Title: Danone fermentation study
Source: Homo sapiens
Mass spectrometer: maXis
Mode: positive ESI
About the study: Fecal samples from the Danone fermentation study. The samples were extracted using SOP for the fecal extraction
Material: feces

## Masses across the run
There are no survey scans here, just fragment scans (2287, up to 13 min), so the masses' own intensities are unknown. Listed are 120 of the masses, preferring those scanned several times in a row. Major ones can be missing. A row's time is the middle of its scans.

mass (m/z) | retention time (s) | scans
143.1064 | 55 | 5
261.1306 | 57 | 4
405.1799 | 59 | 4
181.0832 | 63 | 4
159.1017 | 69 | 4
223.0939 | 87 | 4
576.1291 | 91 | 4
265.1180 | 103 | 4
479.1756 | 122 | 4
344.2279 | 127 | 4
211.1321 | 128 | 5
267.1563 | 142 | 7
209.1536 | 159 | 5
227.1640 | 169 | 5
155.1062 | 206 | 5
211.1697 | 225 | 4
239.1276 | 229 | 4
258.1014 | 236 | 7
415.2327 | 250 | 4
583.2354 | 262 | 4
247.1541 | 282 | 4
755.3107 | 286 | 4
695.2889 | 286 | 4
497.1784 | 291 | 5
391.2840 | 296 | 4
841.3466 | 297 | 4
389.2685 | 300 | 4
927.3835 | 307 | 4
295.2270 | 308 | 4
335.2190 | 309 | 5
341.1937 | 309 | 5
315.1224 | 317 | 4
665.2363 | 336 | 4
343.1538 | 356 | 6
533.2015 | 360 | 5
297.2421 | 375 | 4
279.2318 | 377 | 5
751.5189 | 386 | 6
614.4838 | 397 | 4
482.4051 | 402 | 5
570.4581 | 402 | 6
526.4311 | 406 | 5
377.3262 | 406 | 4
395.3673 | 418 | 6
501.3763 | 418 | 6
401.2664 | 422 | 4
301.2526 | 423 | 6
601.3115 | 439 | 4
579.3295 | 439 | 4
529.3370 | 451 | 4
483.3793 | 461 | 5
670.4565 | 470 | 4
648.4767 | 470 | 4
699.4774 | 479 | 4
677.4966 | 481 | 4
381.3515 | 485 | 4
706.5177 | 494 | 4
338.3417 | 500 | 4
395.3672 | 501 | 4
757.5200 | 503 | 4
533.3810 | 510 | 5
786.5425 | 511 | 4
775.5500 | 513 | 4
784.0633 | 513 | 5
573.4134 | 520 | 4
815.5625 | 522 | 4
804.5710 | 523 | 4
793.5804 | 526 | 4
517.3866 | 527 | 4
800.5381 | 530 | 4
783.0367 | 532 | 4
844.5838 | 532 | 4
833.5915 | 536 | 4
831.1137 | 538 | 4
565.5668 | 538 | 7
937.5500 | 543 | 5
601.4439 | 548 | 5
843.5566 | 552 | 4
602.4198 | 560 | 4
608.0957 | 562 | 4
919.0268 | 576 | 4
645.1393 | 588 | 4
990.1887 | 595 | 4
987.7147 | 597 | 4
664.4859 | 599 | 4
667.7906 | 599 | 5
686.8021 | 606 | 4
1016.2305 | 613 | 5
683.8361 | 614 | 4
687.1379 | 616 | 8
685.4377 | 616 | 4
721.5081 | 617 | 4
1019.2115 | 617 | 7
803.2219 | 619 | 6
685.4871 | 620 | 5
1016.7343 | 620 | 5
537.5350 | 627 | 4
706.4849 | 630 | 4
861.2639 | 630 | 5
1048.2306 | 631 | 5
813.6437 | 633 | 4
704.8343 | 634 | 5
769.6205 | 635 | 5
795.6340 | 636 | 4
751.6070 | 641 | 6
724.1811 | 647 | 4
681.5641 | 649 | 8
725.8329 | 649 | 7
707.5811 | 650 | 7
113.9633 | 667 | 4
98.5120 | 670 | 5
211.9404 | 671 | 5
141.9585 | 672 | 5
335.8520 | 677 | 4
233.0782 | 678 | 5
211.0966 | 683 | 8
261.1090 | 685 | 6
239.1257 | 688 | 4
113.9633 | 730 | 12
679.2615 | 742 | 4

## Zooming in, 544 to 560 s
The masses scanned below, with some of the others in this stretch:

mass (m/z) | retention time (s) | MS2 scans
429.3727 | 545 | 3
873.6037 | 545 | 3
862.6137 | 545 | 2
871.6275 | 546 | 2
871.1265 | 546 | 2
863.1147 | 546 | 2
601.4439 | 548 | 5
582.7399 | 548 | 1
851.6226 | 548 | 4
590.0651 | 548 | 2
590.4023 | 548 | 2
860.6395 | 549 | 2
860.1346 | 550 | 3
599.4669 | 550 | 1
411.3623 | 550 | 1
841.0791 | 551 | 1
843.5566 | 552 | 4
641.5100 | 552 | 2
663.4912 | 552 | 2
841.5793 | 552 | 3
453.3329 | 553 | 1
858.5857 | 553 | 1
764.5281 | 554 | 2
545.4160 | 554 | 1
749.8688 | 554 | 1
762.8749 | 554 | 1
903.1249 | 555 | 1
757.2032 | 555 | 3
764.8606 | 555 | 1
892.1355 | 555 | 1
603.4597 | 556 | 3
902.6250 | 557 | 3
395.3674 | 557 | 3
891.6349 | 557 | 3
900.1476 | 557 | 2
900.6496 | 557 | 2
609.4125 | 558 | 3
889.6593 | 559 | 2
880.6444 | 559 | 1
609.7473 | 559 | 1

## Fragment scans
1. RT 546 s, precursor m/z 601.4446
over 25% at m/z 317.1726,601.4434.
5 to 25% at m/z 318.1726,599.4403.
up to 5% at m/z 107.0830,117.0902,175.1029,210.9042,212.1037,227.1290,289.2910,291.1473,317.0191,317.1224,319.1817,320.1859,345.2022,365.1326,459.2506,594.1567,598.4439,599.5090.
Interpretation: Best ion formula, uncertain: C37H61O6+. A better scan would help confirm this. (p = 0.76)

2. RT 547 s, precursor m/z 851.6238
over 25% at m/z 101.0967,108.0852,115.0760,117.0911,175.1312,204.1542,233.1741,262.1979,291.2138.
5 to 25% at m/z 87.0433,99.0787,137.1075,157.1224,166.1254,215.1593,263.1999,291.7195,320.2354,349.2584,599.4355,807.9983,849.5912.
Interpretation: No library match. No confident formula. By mass alone: 137.1075 C8H13N2+, 117.0911 C6H13O2+, 115.0760 C6H11O2+, 101.0967 C6H13O+, 87.0433 C4H7O2+.

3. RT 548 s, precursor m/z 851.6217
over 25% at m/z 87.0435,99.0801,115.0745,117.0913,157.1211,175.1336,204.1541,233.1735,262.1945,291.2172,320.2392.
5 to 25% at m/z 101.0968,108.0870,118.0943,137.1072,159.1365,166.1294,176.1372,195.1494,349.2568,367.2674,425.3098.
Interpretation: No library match. No confident formula. By mass alone: 137.1072 C8H13N2+, 117.0913 C6H13O2+, 101.0968 C6H13O+, 87.0435 C4H7O2+.

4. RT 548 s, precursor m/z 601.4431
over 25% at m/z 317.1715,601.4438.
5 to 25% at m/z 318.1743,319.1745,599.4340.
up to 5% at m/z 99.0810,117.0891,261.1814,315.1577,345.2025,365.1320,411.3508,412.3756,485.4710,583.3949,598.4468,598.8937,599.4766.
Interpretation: Best ion formula, uncertain: C37H61O6+. A better scan would help confirm this. Some main peaks are unassigned, so the spectrum may be mixed.

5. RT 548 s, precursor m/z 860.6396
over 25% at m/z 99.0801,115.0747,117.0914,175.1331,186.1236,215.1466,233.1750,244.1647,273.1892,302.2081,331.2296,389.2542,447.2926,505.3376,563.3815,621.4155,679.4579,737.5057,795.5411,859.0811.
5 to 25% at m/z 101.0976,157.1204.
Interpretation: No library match. No confident formula. By mass alone: 117.0914 C6H13O2+.

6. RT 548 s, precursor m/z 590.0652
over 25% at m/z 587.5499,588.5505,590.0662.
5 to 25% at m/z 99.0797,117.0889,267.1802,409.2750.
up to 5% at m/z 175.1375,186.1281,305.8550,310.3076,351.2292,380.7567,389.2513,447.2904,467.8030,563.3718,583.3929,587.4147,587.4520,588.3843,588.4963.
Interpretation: Likely inorganic or metal-containing ion. A better scan would help confirm this. (p = 0.78)

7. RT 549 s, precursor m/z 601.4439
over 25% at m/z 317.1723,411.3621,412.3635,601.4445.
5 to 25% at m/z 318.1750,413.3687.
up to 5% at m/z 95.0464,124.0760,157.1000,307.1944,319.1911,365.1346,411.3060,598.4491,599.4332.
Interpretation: Best ion formula, uncertain: C37H61O6+. A better scan would help confirm this. (p = 0.77)

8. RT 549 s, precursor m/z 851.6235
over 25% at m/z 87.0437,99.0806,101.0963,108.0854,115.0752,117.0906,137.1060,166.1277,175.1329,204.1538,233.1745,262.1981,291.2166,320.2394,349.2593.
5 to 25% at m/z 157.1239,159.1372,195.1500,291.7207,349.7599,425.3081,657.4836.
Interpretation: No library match. No confident formula. By mass alone: 101.0963 C6H13O+, 99.0806 C6H11O+, 87.0437 C4H7O2+.

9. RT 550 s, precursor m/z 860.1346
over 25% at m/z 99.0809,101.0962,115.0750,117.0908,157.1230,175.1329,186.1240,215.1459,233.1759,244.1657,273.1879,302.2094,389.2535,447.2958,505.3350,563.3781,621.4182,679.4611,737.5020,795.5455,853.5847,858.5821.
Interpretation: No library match. No confident formula. By mass alone: 157.1230 C9H17O2+, 101.0962 C6H13O+, 99.0809 C6H11O+.

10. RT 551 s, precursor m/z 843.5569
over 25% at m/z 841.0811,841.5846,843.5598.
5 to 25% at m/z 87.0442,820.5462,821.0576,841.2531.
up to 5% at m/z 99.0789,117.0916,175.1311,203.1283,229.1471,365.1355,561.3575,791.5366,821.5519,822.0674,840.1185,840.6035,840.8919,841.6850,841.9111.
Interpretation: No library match. No confident formula. By mass alone: 117.0916 C6H13O2+, 87.0442 C4H7O2+.

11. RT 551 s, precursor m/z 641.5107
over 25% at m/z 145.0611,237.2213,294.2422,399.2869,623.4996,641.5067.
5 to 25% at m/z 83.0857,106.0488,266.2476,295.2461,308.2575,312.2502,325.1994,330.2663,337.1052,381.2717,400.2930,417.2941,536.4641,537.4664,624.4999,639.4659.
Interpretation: Likely formula C36H68N2O7 ([M+H]+, ion C36H69N2O7+). (p = 0.98). Class: Carboxylic acids and derivatives.
Possible structures for C36H68N2O7 [M+H]+ (probability):
Topostin D (D640), CCCCCCCCCCCCCC(CC(=O)NCC(=O)NC(CO)C(=O)O)OC(=O)CCCCCCCCCCCC(C)C: 0.14
CC(C)CCCCCCCCCCCC(=O)OC(CCCCCCCCCCC(C)C)CC(=O)NCC(=O)NC(CO)C(=O)O: 0.14
NAGlySer 15:0/16:0, CCCCCCCCCCCCCCC(=O)OC(CCCCCCCC)CCCCCCC(=O)NCC(=O)NC(CO)C(=O)O: 0.04
none of these: 0.68

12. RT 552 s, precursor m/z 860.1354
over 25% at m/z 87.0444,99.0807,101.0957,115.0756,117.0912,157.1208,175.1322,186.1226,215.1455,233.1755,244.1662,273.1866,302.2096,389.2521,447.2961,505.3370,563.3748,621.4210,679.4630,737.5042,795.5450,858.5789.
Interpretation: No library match. No confident formula. By mass alone: 117.0912 C6H13O2+, 115.0756 C6H11O2+, 99.0807 C6H11O+, 87.0444 C4H7O2+.

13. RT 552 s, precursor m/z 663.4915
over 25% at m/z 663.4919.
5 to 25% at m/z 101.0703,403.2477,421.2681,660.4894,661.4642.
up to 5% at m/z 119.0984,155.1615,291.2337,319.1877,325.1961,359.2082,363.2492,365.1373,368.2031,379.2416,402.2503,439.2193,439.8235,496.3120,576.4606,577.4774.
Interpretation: Elutes with scan 11, and the two masses fit one molecule, C36H68N2O7, as [M+H]+ there and [M+Na]+ here. So this ion is probably C36H68N2NaO7+.
Possible structures for C36H68N2O7 [M+Na]+ (probability):
CC(C)CCCCCCCCCCCC(=O)OC(CCCCCCCCCCC(C)C)CC(=O)NCC(=O)NC(CO)C(=O)O: 0.28
Topostin D (D640), CCCCCCCCCCCCCC(CC(=O)NCC(=O)NC(CO)C(=O)O)OC(=O)CCCCCCCCCCCC(C)C: 0.10
NAGlySer 15:0/16:0, CCCCCCCCCCCCCCC(=O)OC(CCCCCCCC)CCCCCCC(=O)NCC(=O)NC(CO)C(=O)O: 0.03
none of these: 0.59

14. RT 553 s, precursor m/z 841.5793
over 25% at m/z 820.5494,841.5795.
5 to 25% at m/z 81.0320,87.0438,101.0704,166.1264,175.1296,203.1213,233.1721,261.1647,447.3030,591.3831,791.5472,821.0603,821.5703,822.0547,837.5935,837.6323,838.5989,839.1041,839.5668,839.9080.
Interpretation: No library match. No confident formula. Losses from the precursor: HF to 821.5703. By mass alone: 101.0704 C4H9N2O+, 87.0438 C4H7O2+.

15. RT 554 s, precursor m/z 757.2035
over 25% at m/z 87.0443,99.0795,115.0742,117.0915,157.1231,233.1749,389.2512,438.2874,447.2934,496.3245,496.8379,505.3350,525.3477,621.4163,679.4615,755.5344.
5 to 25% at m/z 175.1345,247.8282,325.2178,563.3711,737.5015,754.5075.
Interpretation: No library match. No confident formula. By mass alone: 117.0915 C6H13O2+, 87.0443 C4H7O2+.

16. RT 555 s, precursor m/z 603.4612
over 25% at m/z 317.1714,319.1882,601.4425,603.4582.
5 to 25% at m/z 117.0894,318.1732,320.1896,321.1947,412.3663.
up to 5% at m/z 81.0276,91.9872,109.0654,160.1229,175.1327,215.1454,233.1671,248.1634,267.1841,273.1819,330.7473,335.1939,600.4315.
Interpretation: Best ion formula, uncertain: C35H64NaO6+. (p = 0.61).
Possible structures for C35H64O6 [M+Na]+ (probability):
Longifolicin, CCCCCCCCCCCCCCC(O)C1CCC(C(O)CCC(O)CCCCCCCC2=CC(C)OC2=O)O1: 0.04
Corossoline, CCCCCCCCCCCCC(O)C1CCC(C(O)CCCCC(O)CCCCCCCC2=CC(C)OC2=O)O1: 0.03
4-deoxyannoreticuin, CCCCCCCCCCCCC(O)C1CCC(C(O)CCCCCC(O)CCCCCCC2=CC(C)OC2=O)O1: 0.03
none of these: 0.90

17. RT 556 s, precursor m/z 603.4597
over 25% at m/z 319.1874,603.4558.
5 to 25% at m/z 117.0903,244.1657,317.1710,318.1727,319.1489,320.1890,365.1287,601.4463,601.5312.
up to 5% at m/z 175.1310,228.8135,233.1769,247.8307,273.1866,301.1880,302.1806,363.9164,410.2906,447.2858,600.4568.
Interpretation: Best ion formula, uncertain: C35H64NaO6+. (p = 0.61).
Possible structures for C35H64O6 [M+Na]+ (probability):
Longifolicin, CCCCCCCCCCCCCCC(O)C1CCC(C(O)CCC(O)CCCCCCCC2=CC(C)OC2=O)O1: 0.04
Corossoline, CCCCCCCCCCCCC(O)C1CCC(C(O)CCCCC(O)CCCCCCCC2=CC(C)OC2=O)O1: 0.03
4-deoxyannoreticuin, CCCCCCCCCCCCC(O)C1CCC(C(O)CCCCCC(O)CCCCCCC2=CC(C)OC2=O)O1: 0.03
none of these: 0.90

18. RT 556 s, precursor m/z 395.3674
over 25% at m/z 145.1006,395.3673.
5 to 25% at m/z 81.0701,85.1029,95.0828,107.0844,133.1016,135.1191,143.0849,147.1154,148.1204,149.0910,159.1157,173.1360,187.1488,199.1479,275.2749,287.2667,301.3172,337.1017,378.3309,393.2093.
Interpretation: Best ion formula, uncertain: C29H47+.

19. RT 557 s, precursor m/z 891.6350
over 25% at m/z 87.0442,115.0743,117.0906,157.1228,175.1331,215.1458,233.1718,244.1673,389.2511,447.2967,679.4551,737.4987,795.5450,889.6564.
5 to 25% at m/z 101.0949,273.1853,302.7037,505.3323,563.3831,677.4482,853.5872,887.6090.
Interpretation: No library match. No confident formula. By mass alone: 157.1228 C9H17O2+, 87.0442 C4H7O2+.

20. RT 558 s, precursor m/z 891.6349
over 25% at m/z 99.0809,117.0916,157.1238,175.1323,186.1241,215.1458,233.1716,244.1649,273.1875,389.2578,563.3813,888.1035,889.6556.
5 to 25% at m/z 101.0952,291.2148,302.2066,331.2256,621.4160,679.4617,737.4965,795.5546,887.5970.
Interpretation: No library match. No confident formula. By mass alone: 117.0916 C6H13O2+, 99.0809 C6H11O+.

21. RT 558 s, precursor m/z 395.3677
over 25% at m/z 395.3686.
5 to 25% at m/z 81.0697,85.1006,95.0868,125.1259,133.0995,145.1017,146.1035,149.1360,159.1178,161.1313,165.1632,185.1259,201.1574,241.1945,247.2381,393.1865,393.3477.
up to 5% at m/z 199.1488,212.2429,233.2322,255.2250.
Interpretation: Best ion formula, uncertain: C29H47+.

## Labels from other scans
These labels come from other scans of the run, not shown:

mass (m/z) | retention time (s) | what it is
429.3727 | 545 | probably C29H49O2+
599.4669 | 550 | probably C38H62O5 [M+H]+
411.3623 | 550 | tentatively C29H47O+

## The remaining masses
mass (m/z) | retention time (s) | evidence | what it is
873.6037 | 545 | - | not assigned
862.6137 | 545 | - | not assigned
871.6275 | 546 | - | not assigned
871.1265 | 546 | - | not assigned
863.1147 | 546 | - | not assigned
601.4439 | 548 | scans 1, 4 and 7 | tentatively C37H61O6+
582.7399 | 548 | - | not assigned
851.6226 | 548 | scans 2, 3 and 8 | not assigned
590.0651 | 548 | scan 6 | probably an inorganic or metal-containing ion
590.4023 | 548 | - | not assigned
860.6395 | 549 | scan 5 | not assigned
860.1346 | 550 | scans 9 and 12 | not assigned
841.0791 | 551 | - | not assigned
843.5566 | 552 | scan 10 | not assigned
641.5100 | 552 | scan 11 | probably C36H68N2O7 [M+H]+
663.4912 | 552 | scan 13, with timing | probably [M+Na]+ of the molecule that gives 641.5100 (C36H68N2O7)
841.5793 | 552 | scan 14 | not assigned
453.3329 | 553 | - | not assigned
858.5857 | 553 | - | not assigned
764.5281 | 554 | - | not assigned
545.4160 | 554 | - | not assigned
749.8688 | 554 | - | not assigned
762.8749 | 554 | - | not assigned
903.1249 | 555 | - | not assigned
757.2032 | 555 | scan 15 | not assigned
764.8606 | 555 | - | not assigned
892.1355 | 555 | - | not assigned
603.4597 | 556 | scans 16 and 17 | tentatively C35H64NaO6+
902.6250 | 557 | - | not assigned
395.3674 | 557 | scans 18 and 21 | tentatively C29H47+
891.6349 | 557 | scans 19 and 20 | not assigned
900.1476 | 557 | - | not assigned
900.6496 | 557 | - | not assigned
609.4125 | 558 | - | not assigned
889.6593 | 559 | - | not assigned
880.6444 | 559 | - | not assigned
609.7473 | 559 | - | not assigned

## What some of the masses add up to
- At 552 s, 2 masses probably come from one molecule, C36H68N2O7: 641.5100 [M+H]+ and 663.4912 [M+Na]+.